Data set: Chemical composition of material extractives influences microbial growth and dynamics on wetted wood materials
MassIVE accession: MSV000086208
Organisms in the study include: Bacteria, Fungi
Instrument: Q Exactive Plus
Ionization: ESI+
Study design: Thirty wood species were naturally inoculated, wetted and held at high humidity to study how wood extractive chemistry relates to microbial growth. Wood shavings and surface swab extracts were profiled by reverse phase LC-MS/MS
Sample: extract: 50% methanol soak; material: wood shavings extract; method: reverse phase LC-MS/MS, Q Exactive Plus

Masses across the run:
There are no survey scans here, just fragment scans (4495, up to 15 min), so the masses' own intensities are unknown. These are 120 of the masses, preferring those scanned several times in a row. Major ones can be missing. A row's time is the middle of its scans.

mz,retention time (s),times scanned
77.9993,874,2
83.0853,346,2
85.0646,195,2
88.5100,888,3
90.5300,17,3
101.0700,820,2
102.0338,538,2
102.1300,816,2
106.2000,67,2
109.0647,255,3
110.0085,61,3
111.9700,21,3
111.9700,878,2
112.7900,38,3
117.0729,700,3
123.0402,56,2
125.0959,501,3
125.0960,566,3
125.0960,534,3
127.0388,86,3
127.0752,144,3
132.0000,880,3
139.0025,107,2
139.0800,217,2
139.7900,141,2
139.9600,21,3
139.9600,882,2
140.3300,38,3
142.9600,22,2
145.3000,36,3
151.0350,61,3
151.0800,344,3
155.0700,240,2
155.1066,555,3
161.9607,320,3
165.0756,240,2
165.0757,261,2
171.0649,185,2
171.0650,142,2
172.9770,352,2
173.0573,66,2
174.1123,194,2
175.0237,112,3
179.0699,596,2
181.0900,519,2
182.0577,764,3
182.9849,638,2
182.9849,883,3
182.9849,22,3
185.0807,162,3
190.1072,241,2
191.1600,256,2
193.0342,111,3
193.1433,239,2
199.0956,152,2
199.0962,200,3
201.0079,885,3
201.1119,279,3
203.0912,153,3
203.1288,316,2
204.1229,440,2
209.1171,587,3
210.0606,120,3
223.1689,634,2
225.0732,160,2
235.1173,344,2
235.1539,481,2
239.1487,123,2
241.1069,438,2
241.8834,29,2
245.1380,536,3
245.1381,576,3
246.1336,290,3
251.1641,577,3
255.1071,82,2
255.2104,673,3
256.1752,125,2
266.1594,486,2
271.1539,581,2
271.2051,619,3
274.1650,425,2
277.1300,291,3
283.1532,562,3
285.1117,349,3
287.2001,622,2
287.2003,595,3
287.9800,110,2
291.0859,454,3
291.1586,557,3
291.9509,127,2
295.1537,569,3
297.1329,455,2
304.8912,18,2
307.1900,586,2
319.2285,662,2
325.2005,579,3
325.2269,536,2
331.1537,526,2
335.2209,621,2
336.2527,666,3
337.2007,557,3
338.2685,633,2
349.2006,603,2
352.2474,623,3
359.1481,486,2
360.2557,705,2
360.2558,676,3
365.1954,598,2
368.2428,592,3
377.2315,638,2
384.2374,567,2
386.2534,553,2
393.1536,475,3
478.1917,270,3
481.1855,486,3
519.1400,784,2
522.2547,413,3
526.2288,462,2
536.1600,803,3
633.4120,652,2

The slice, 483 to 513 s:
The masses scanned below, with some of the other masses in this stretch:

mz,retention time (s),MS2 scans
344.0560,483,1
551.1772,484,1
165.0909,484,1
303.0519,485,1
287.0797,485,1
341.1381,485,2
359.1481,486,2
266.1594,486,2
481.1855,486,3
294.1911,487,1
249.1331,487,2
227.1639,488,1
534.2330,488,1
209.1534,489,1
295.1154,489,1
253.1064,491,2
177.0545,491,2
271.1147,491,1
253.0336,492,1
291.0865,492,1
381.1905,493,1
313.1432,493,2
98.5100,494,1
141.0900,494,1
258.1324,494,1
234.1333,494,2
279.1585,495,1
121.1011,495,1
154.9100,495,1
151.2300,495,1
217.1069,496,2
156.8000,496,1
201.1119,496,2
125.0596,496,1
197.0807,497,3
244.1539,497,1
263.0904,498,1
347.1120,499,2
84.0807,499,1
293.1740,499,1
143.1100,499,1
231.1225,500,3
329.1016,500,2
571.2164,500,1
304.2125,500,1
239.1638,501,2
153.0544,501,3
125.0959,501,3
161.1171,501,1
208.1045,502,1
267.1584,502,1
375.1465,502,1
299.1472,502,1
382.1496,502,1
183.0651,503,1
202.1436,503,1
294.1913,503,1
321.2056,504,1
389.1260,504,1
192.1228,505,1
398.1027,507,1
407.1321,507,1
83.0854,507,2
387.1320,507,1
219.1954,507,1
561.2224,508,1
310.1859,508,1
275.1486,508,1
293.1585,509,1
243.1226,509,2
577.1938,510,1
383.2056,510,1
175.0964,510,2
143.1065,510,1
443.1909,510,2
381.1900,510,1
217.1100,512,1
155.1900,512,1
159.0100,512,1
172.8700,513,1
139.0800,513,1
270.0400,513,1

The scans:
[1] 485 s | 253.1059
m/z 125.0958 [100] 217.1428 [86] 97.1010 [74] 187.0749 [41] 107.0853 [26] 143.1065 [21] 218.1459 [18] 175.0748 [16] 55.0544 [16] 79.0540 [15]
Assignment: Low-mass fragments fit 143.1065 C8H15O2+, 125.0958 C8H13O+, 107.0853 C8H11+, 97.1010 C7H13+, 79.0540 C6H7+, 55.0544 C4H7+.

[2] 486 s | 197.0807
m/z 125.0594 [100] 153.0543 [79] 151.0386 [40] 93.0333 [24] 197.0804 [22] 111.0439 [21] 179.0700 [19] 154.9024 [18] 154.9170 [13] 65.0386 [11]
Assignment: The ion is C10H13O4+. (p = 1.00).
Peak assignments:
- 65.0386: C5H5+ (C5H8O4 lost)
- 93.0333: C6H5O+ (C4H8O3 lost)
- 111.0439: C6H7O2+ (C4H6O2 lost)
- 125.0594: C7H9O2+ (C3H4O2 lost)
- 151.0386: C8H7O3+ (C2H6O lost)
- 153.0543: C8H9O3+ (C2H4O lost)
- 179.0700: C10H11O3+ (H2O lost)
- 197.0804: C10H13O4+ precursor

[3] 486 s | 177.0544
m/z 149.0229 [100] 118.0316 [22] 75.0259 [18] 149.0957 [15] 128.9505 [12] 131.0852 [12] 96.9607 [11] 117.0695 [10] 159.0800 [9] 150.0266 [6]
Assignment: [M+H-H2O]+ of C10H10O4; probably Monoethyl phthalate, CCOC(=O)c1ccccc1C(=O)O or a near isomer. (p = 0.73).
Chance of each structure for C10H10O4 [M+H-H2O]+:
- Monoethyl phthalate, CCOC(=O)c1ccccc1C(=O)O 49%
- other 51%
Peak assignments:
- 149.0229: C8H5O3+ (C2H4 lost)

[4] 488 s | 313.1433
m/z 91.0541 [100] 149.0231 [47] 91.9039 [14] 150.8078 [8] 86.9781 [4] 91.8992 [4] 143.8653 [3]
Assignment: The ion is C19H21O4+. (p = 0.99). Likely class: Benzene and substituted derivatives. Possibly formed in the source.
Peak assignments:
- 91.0541: C7H7+
- 149.0231: C8H5O3+ (C11H16O lost)

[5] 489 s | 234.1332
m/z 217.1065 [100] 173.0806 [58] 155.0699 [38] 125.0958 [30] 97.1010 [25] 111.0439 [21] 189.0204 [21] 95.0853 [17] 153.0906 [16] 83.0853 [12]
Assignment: Likely formula C10H16O5 ([M+NH4]+, ion C10H20NO5+). (p = 0.99).
Chance of each structure for C10H16O5 [M+NH4]+:
- Lactone G (AA-DEG), O=C1CCCCC(=O)OCCOCCO1 27%
- CC1OC2OC(C)C3OC(C)OC3C2O1 6%
- CC1OC2OC3C(C)OC(C)OC3C2O1 4%
- 6-(2-ethenoxyethoxy)-6-oxohexanoic acid, C=COCCOC(=O)CCCCC(=O)O 3%
- other 60%
Peak assignments:
- 83.0853: C6H11+ (C4H9NO5 lost)
- 95.0853: C7H11+ (C3H9NO5 lost)
- 97.1010: C7H13+ (C3H7NO5 lost)
- 111.0439: C6H7O2+
- 125.0958: C8H13O+ (C2H7NO4 lost)
- 153.0906: C9H13O2+
- 155.0699: C8H11O3+
- 173.0806: C8H13O4+ (C2H7NO lost)
- 217.1065: C10H17O5+ (NH3 lost)

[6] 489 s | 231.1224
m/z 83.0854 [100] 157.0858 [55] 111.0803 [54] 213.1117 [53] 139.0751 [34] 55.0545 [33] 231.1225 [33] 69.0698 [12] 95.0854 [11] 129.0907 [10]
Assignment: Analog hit: Suberyl glycine | O=C(O)CCCCCCC(O)=NCC(=O)O | [M+H]+ | delta -0.9952 | +CH -N. Likely C11H18O5, observed as [M+H]+. The scaffold is a hypothesis.
Peak assignments:
- 55.0545: C4H7+ (C7H12O5 lost)
- 69.0698: C5H9+ (C6H10O5 lost)
- 83.0854: C6H11+ (C5H8O5 lost)
- 95.0854: C7H11+ (C4H8O5 lost)
- 111.0803: C7H11O+ (C4H8O4 lost)
- 129.0907: C7H13O2+ (C4H6O3 lost)
- 139.0751: C8H11O2+ (C3H8O3 lost)
- 157.0858: C8H13O3+ (C3H6O2 lost)
- 213.1117: C11H17O4+ (H2O lost)
- 231.1225: C11H19O5+ precursor

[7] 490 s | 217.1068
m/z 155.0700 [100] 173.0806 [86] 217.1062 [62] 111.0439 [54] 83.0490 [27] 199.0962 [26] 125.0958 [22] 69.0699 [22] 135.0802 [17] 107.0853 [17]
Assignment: The ion is C10H17O5+. (p = 0.93).
Peak assignments:
- 69.0699: C5H9+ (C5H8O5 lost)
- 83.0490: C5H7O+ (C5H10O4 lost)
- 107.0853: C8H11+ (C2H6O5 lost)
- 111.0439: C6H7O2+ (C4H10O3 lost)
- 125.0958: C8H13O+ (C2H4O4 lost)
- 135.0802: C9H11O+
- 155.0700: C8H11O3+ (C2H6O2 lost)
- 173.0806: C8H13O4+ (C2H4O lost)
- 199.0962: C10H15O4+ (H2O lost)
- 217.1062: C10H17O5+ precursor

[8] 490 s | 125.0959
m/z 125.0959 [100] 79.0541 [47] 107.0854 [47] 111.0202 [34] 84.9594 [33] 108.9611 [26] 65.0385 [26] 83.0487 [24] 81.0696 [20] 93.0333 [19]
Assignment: The ion is C8H13O+. (p = 0.99).
Chance of each structure:
- 2,3-Dimethyl-2-cyclohexen-1-one, CC1=C(C)C(=O)CCC1 as [M+H]+ 7%
- gamma-Octanolactone, CCCCC1CCC(=O)O1 as [M+H-H2O]+ 7%
- 2-butylfuran, CCCCc1ccco1 as [M+H]+ 6%
- other 80%
Peak assignments:
- 65.0385: C5H5+ (C3H8O lost)
- 79.0541: C6H7+ (C2H6O lost)
- 81.0696: C6H9+ (C2H4O lost)
- 83.0487: C5H7O+ (C3H6 lost)
- 107.0854: C8H11+ (H2O lost)
- 125.0959: C8H13O+ precursor

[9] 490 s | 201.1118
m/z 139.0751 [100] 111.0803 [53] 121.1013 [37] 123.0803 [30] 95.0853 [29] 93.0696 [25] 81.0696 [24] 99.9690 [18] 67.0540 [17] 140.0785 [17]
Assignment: The ion is C10H17O4+. (p = 0.99).
Peak assignments:
- 67.0540: C5H7+ (C5H10O4 lost)
- 81.0696: C6H9+ (C4H8O4 lost)
- 93.0696: C7H9+ (C3H8O4 lost)
- 95.0853: C7H11+ (C3H6O4 lost)
- 111.0803: C7H11O+ (C3H6O3 lost)
- 121.1013: C9H13+ (CH4O4 lost)
- 123.0803: C8H11O+ (C2H6O3 lost)
- 139.0751: C8H11O2+ (C2H6O2 lost)

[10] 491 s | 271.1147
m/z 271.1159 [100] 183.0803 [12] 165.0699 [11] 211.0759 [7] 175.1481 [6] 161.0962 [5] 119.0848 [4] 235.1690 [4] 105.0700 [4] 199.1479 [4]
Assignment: The ion is C11H20NaO6+. Another ion of the same compound would help confirm this.

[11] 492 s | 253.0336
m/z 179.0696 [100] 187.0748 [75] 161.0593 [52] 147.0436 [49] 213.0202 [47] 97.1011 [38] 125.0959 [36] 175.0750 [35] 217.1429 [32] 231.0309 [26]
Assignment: No confident match or formula.

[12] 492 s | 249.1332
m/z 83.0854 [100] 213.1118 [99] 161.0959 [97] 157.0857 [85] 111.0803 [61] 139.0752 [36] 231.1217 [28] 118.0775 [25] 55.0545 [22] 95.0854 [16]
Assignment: Tentatively the lipid MG 8:1;O2 (C11H20O6, [M+H]+). (p = 0.54).
Peak assignments:
- 55.0545: C4H7+ (C7H14O6 lost)
- 83.0854: C6H11+ (C5H10O6 lost)
- 95.0854: C7H11+ (C4H10O6 lost)
- 111.0803: C7H11O+ (C4H10O5 lost)
- 118.0775: C9H10+•
- 139.0752: C8H11O2+
- 157.0857: C8H13O3+ (C3H8O3 lost)
- 213.1118: C11H17O4+ (2 H2O lost)
- 231.1217: C11H19O5+ (H2O lost)

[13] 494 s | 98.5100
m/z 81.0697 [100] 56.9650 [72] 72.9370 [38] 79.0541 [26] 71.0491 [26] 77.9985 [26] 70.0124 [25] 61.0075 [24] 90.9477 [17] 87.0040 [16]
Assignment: No confident match or formula.

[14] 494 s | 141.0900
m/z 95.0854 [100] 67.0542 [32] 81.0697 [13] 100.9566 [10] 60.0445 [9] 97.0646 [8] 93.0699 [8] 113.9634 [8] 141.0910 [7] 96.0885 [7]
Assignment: The ion is C8H13O2+. (p = 1.00).
Peak assignments:
- 67.0542: C5H7+ (C3H6O2 lost)
- 81.0697: C6H9+ (C2H4O2 lost)
- 93.0699: C7H9+ (CH4O2 lost)
- 95.0854: C7H11+ (CH2O2 lost)
- 97.0646: C6H9O+ (C2H4O lost)
- 141.0910: C8H13O2+ precursor

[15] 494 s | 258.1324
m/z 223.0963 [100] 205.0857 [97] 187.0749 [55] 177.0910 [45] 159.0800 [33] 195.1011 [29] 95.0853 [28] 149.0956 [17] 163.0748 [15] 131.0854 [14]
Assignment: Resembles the [M+NH4]+ spectrum of 4-Oxododecanedioic acid (O=C(O)CCCCCCCC(=O)CCC(=O)O, m/z 262.1649); the precursor differs by -H4. So [M+NH4]+ of C12H16O5. Treat the relationship as a lead only.
Peak assignments:
- 95.0853: C7H11+ (C5H9NO5 lost)
- 131.0854: C10H11+
- 149.0956: C10H13O+ (C2H7NO4 lost)
- 159.0800: C11H11O+
- 177.0910: C11H13O2+
- 187.0749: C12H11O2+
- 205.0857: C12H13O3+ (2 H2O + NH3 lost)
- 223.0963: C12H15O4+ (H2O + NH3 lost)

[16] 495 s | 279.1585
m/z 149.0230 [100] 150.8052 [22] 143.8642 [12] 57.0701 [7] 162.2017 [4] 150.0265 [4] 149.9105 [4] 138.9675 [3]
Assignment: Likely formula C16H22O4 ([M+H]+, ion C16H23O4+). (p = 0.89). Likely class: Benzene and substituted derivatives.
Chance of each structure for C16H22O4 [M+H]+:
- Dibutyl phthalate, CCCCOC(=O)c1ccccc1C(=O)OCCCC 43%
- Diisobutyl phthalate, CC(C)COC(=O)c1ccccc1C(=O)OCC(C)C 8%
- Octyl hydrogen phthalate, CCCCCCCCOC(=O)c1ccccc1C(=O)O 4%
- other 45%
Peak assignments:
- 57.0701: C4H9+
- 149.0230: C8H5O3+ (C8H18O lost)

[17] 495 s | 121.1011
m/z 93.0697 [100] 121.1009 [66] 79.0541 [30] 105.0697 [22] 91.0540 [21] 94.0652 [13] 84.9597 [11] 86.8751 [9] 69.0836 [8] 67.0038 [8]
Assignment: The ion is C9H13+. (p = 1.00).
Peak assignments:
- 79.0541: C6H7+ (C3H6 lost)
- 91.0540: C7H7+ (C2H6 lost)
- 93.0697: C7H9+ (C2H4 lost)
- 105.0697: C8H9+ (CH4 lost)
- 121.1009: C9H13+ precursor

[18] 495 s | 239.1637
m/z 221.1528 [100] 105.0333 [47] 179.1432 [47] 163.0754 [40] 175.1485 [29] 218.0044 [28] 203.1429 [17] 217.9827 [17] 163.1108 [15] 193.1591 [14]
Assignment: The ion is C14H23O3+. (p = 0.99).
Chance of each structure for C14H22O3 [M+H]+:
- Oxyphyllenodiol a, CC(C)C1CCC(=O)C2=C1C(O)C(C)(O)CC2 9%
- 8-ethenyl-3,3-dimethyl-2,4-dioxaspiro[5.6]dodec-7-en-10-ol, C=CC1=CC2(CCC(O)C1)COC(C)(C)OC2 6%
- other 85%
Peak assignments:
- 105.0333: C7H5O+
- 163.1108: C11H15O+ (C3H8O2 lost)
- 175.1485: C13H19+ (CH2O2 + H2O lost)
- 179.1432: C12H19O+ (C2H4O2 lost)
- 193.1591: C13H21O+ (CH2O2 lost)
- 203.1429: C14H19O+ (2 H2O lost)
- 221.1528: C14H21O2+ (H2O lost)

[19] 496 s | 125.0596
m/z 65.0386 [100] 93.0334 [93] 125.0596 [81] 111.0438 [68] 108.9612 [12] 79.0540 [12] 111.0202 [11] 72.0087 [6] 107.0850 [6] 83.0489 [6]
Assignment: The ion is C7H9O2+. Possibly formed in the source. (p = 1.00).
Peak assignments:
- 65.0386: C5H5+ (C2H4O2 lost)
- 79.0540: C6H7+ (CH2O2 lost)
- 83.0489: C5H7O+ (C2H2O lost)
- 93.0334: C6H5O+ (CH4O lost)
- 111.0438: C6H7O2+ (CH2 lost)
- 125.0596: C7H9O2+ precursor

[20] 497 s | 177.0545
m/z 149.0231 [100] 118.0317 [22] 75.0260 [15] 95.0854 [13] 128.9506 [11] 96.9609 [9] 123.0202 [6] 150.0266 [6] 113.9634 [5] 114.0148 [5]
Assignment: [M+H-H2O]+ of C10H10O4; probably Monoethyl phthalate, CCOC(=O)c1ccccc1C(=O)O or a near isomer. (p = 0.74).
Chance of each structure for C10H10O4 [M+H-H2O]+:
- Monoethyl phthalate, CCOC(=O)c1ccccc1C(=O)O 49%
- other 51%
Peak assignments:
- 149.0231: C8H5O3+ (C2H4 lost)

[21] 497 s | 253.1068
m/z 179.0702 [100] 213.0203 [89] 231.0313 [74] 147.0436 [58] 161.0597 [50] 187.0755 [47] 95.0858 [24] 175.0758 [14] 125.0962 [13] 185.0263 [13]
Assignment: Likely formula C13H16O5 ([M+H]+, ion C13H17O5+). (p = 0.78).
Chance of each structure for C13H16O5 [M+H]+:
- COc1cc(C=CC=O)ccc1OC(CO)CO 15%
- other 85%
Peak assignments:
- 95.0858: C7H11+ (C6H6O5 lost)
- 125.0962: C8H13O+ (C5H4O4 lost)
- 147.0436: C9H7O2+ (C4H10O3 lost)
- 161.0597: C10H9O2+ (C3H8O3 lost)
- 175.0758: C11H11O2+ (C2H6O3 lost)
- 179.0702: C10H11O3+ (C3H6O2 lost)
- 187.0755: C12H11O2+

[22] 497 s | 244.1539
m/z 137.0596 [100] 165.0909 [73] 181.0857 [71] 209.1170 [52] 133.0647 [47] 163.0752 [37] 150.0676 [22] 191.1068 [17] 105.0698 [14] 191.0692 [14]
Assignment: Likely formula C12H18O4 ([M+NH4]+, ion C12H22NO4+). (p = 0.98).
Chance of each structure for C12H18O4 [M+NH4]+:
- 3-[4-(2-hydroxyethoxy)-3-methoxyphenyl]propan-1-ol, COc1cc(CCCO)ccc1OCCO 18%
- other 82%
Peak assignments:
- 105.0698: C8H9+
- 133.0647: C9H9O+
- 150.0676: C9H10O2+•
- 163.0752: C10H11O2+
- 165.0909: C10H13O2+
- 181.0857: C10H13O3+
- 191.1068: C12H15O2+ (2 H2O + NH3 lost)
- 209.1170: C12H17O3+ (H2O + NH3 lost)

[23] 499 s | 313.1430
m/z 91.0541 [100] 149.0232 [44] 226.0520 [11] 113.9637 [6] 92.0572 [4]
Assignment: Benzyl butyl phthalate, CCCCOC(=O)c1ccccc1C(=O)OCc1ccccc1 or a close isomer (C19H20O4, [M+H]+). (p = 0.97).
Chance of each structure for C19H20O4 [M+H]+:
- Benzyl butyl phthalate, CCCCOC(=O)c1ccccc1C(=O)OCc1ccccc1 48%
- other 52%
Peak assignments:
- 91.0541: C7H7+
- 149.0232: C8H5O3+ (C11H16O lost)

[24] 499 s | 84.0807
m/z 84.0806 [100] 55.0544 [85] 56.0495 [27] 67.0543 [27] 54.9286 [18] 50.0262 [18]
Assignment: The ion is C5H10N+. (p = 1.00).
Peak assignments:
- 55.0544: C4H7+ (CH3N lost)
- 56.0495: C3H6N+ (C2H4 lost)
- 67.0543: C5H7+ (NH3 lost)
- 84.0806: C5H10N+ precursor

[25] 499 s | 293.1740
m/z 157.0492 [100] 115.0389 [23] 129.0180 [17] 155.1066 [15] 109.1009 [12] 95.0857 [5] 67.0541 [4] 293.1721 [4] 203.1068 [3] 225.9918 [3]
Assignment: Candidate ion formulas, none certain: C17H25O4+, score 0.77. Under C17H25O4+: fragments: 157.0492 C7H9O4+, 155.1066 C9H15O2+, 129.0180 C5H5O4+, 115.0389 C5H7O3+, 109.1009 C8H13+, 95.0857 C7H11+.

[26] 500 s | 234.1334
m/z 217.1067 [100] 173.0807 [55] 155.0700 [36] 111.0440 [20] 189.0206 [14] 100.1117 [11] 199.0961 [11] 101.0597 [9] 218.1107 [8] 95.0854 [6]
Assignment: The ion is C10H20NO5+. (p = 1.00).
Peak assignments:
- 95.0854: C7H11+ (C3H9NO5 lost)
- 101.0597: C5H9O2+ (C5H11NO3 lost)
- 111.0440: C6H7O2+
- 155.0700: C8H11O3+
- 173.0807: C8H13O4+ (C2H7NO lost)
- 199.0961: C10H15O4+ (H2O + NH3 lost)
- 217.1067: C10H17O5+ (NH3 lost)

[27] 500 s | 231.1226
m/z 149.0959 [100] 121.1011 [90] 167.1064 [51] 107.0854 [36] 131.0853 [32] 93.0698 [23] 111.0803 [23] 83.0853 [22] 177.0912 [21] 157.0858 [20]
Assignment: Likely formula C11H18O5 ([M+H]+, ion C11H19O5+). (p = 0.95).
Peak assignments:
- 83.0853: C6H11+ (C5H8O5 lost)
- 93.0698: C7H9+ (C4H10O5 lost)
- 107.0854: C8H11+ (C3H8O5 lost)
- 111.0803: C7H11O+ (C4H8O4 lost)
- 121.1011: C9H13+ (C2H6O5 lost)
- 131.0853: C10H11+
- 149.0959: C10H13O+
- 157.0858: C8H13O3+ (C3H6O2 lost)
- 167.1064: C10H15O2+ (CH2O2 + H2O lost)
- 177.0912: C11H13O2+ (3 H2O lost)

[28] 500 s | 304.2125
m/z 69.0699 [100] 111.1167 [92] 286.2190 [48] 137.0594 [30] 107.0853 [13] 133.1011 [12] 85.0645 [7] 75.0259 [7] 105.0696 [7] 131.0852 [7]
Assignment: Low-mass fragments fit 111.1167 C8H15+, 85.0645 C5H9O+, 69.0699 C5H9+.

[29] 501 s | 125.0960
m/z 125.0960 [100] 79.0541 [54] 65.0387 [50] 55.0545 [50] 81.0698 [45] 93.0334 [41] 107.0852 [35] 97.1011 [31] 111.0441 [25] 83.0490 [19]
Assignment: The ion is C8H13O+. (p = 1.00).
Peak assignments:
- 55.0545: C4H7+ (C4H6O lost)
- 65.0387: C5H5+ (C3H8O lost)
- 79.0541: C6H7+ (C2H6O lost)
- 81.0698: C6H9+ (C2H4O lost)
- 83.0490: C5H7O+ (C3H6 lost)
- 97.1011: C7H13+ (CO lost)
- 107.0852: C8H11+ (H2O lost)
- 125.0960: C8H13O+ precursor

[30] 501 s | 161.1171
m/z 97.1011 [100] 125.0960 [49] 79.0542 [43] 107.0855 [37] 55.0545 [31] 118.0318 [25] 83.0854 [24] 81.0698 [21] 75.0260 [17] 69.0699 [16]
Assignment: Likely formula C8H16O3 ([M+H]+, ion C8H17O3+). (p = 0.95).
Chance of each structure for C8H16O3 [M+H]+:
- 8-Hydroxyoctanoic acid, O=C(O)CCCCCCCO 32%
- 7-Hydroxyoctanoic acid, CC(O)CCCCCC(=O)O 6%
- 3-Hydroxyoctanoic acid, CCCCCC(O)CC(=O)O 5%
- other 57%
Peak assignments:
- 55.0545: C4H7+ (C4H10O3 lost)
- 69.0699: C5H9+ (C3H8O3 lost)
- 79.0542: C6H7+
- 81.0698: C6H9+
- 83.0854: C6H11+ (C2H6O3 lost)
- 97.1011: C7H13+ (CH2O2 + H2O lost)
- 107.0855: C8H11+ (3 H2O lost)
- 125.0960: C8H13O+ (2 H2O lost)

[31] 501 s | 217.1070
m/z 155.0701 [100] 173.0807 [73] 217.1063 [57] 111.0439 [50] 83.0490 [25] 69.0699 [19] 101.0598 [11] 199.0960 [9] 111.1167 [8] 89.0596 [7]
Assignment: The ion is C10H17O5+. (p = 0.99).
Peak assignments:
- 69.0699: C5H9+ (C5H8O5 lost)
- 83.0490: C5H7O+ (C5H10O4 lost)
- 89.0596: C4H9O2+ (C6H8O3 lost)
- 101.0598: C5H9O2+ (C5H8O3 lost)
- 111.0439: C6H7O2+ (C4H10O3 lost)
- 111.1167: C8H15+ (C2H2O5 lost)
- 155.0701: C8H11O3+ (C2H6O2 lost)
- 173.0807: C8H13O4+ (C2H4O lost)
- 199.0960: C10H15O4+ (H2O lost)
- 217.1063: C10H17O5+ precursor

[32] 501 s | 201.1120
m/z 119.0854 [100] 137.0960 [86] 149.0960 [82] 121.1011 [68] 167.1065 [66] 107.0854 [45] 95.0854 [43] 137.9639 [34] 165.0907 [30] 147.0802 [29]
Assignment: The ion is C10H17O4+. (p = 0.95).
Peak assignments:
- 95.0854: C7H11+ (C3H6O4 lost)
- 107.0854: C8H11+ (C2H6O4 lost)
- 119.0854: C9H11+
- 121.1011: C9H13+ (CH4O4 lost)
- 137.0960: C9H13O+ (CH2O2 + H2O lost)
- 147.0802: C10H11O+ (3 H2O lost)
- 165.0907: C10H13O2+ (2 H2O lost)

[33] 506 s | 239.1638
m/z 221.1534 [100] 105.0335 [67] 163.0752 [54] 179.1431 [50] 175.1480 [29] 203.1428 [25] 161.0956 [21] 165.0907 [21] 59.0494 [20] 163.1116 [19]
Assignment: Likely formula C14H22O3 ([M+H]+, ion C14H23O3+). (p = 0.92).
Peak assignments:
- 59.0494: C3H7O+ (C11H16O2 lost)
- 105.0335: C7H5O+
- 161.0956: C11H13O+
- 163.1116: C11H15O+ (C3H8O2 lost)
- 165.0907: C10H13O2+ (C4H10O lost)
- 175.1480: C13H19+ (CH2O2 + H2O lost)
- 179.1431: C12H19O+ (C2H4O2 lost)
- 203.1428: C14H19O+ (2 H2O lost)
- 221.1534: C14H21O2+ (H2O lost)

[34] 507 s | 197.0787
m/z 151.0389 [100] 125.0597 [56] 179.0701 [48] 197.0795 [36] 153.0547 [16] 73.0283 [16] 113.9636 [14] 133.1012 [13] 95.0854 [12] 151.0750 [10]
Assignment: Best ion formula, uncertain: C8H14NaO4+. Another ion of the same compound would help confirm this.

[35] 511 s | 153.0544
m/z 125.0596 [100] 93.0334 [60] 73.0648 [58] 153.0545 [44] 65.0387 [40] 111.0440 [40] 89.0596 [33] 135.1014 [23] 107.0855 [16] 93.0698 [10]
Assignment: Tentatively Vanillin, COc1cc(C=O)ccc1O or a related isomer (C8H8O3, [M+H]+). (p = 0.54).
Chance of each structure for C8H8O3 [M+H]+:
- Vanillin, COc1cc(C=O)ccc1O 11%
- 5-methoxy-6-oxocyclohexa-1,3-diene-1-carbaldehyde, COC1C=CC=C(C=O)C1=O 7%
- other 82%
Peak assignments:
- 65.0387: C5H5+ (C3H4O3 lost)
- 93.0334: C6H5O+ (C2H4O2 lost)
- 111.0440: C6H7O2+ (C2H2O lost)
- 125.0596: C7H9O2+ (CO lost)
- 153.0545: C8H9O3+ precursor

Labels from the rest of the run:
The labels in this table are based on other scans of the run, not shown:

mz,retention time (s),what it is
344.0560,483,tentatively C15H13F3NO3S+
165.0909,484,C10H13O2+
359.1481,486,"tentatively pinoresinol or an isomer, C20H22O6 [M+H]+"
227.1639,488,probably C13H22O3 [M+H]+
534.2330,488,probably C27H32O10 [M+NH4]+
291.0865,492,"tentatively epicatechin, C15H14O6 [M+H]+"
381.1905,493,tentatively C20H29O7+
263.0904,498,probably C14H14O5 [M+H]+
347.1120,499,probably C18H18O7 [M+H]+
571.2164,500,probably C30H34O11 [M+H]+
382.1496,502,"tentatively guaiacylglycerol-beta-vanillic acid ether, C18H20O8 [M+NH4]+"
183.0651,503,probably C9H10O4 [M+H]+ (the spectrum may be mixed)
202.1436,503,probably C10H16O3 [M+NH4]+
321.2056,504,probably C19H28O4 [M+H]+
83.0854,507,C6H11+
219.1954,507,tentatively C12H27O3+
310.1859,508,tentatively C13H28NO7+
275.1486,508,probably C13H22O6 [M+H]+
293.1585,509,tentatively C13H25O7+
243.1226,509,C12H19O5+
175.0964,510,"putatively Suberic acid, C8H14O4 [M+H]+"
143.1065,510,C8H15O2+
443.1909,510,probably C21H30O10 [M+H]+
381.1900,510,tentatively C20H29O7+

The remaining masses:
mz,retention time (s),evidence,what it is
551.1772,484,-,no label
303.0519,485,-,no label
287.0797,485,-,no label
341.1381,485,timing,probably [M+H-H2O]+ of the molecule that gives 359.1481 (tentatively pinoresinol or an isomer)
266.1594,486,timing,probably [M+NH4]+ of the molecule that gives 249.1331 (tentatively MG 8:1;O2)
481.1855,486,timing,probably [M+H-2H2O]+ of the molecule that gives 534.2330 (C27H32O10)
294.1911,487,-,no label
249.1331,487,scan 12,"tentatively MG 8:1;O2, C11H20O6 [M+H]+"
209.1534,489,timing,probably [M+H-H2O]+ of the molecule that gives 227.1639 (C13H22O3)
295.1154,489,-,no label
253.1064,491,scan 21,probably C13H16O5 [M+H]+
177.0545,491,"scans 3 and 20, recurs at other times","likely Monoethyl phthalate or an isomer, C10H10O4 [M+H-H2O]+, usually a lab contaminant (perhaps background, or a peak's tail)"
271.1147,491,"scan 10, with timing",probably [M+Na]+ of the molecule that gives 249.1331 (tentatively MG 8:1;O2)
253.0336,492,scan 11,no label
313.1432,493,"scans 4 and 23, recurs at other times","Benzyl butyl phthalate or an isomer, C19H20O4 [M+H]+, usually a lab contaminant (perhaps background, or a peak's tail)"
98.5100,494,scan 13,no label
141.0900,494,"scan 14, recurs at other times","C8H13O2+ (perhaps background, or a peak's tail)"
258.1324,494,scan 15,probably C12H16O5 [M+NH4]+
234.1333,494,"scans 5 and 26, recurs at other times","probably C10H16O5 [M+NH4]+ (perhaps background, or a peak's tail)"
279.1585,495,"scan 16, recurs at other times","probably C16H22O4 [M+H]+ (perhaps background, or a peak's tail)"
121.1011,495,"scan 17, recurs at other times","C9H13+ (perhaps background, or a peak's tail)"
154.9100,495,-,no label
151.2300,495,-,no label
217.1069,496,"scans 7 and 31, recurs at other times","C10H17O5+ (perhaps background, or a peak's tail)"
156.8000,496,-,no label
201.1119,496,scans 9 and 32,C10H17O4+
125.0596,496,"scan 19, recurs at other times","C7H9O2+ (perhaps background, or a peak's tail)"
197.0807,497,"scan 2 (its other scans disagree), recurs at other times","C10H13O4+ (perhaps background, or a peak's tail)"
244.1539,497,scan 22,probably C12H18O4 [M+NH4]+
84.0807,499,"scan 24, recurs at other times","C5H10N+ (perhaps background, or a peak's tail)"
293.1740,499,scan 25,no label
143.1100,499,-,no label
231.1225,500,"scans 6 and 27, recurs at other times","probably C11H18O5 [M+H]+ (perhaps background, or a peak's tail)"
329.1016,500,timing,probably [M+H-2H2O]+ of the molecule that gives 382.1496 (tentatively guaiacylglycerol-beta-vanillic acid ether)
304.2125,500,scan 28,no label
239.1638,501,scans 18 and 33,probably C14H22O3 [M+H]+
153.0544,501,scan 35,"tentatively Vanillin or an isomer, C8H8O3 [M+H]+"
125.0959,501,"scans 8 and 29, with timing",probably [M+H-2H2O]+ of the molecule that gives 161.1171 (C8H16O3)
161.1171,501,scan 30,probably C8H16O3 [M+H]+
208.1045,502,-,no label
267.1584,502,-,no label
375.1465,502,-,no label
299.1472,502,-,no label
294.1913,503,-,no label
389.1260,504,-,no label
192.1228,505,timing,probably [M+NH4]+ of the molecule that gives 175.0964 (putatively Suberic acid)
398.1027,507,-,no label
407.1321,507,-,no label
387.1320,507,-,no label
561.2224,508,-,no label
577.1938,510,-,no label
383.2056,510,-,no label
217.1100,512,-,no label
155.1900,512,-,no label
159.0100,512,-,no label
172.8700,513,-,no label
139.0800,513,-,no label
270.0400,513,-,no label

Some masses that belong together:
- At 486 s, 2 masses probably come from one molecule, tentatively pinoresinol or an isomer (C20H22O6): 359.1481 [M+H]+ and 341.1381 [M+H-H2O]+.
- At 487 s, 3 masses probably come from one molecule, tentatively MG 8:1;O2 (C11H20O6): 249.1331 [M+H]+, 271.1147 [M+Na]+ and 266.1594 [M+NH4]+.
- At 488 s, 2 masses probably come from one molecule, C13H22O3: 227.1639 [M+H]+ and 209.1534 [M+H-H2O]+.
- At 488 s, 2 masses probably come from one molecule, C27H32O10: 534.2330 [M+NH4]+ and 481.1855 [M+H-2H2O]+.
- At 501 s, 2 masses probably come from one molecule, C8H16O3: 161.1171 [M+H]+ and 125.0959 [M+H-2H2O]+.
- At 502 s, 2 masses probably come from one molecule, tentatively guaiacylglycerol-beta-vanillic acid ether (C18H20O8): 382.1496 [M+NH4]+ and 329.1016 [M+H-2H2O]+.
- At 510 s, 2 masses probably come from one molecule, putatively Suberic acid (C8H14O4): 175.0964 [M+H]+ and 192.1228 [M+NH4]+.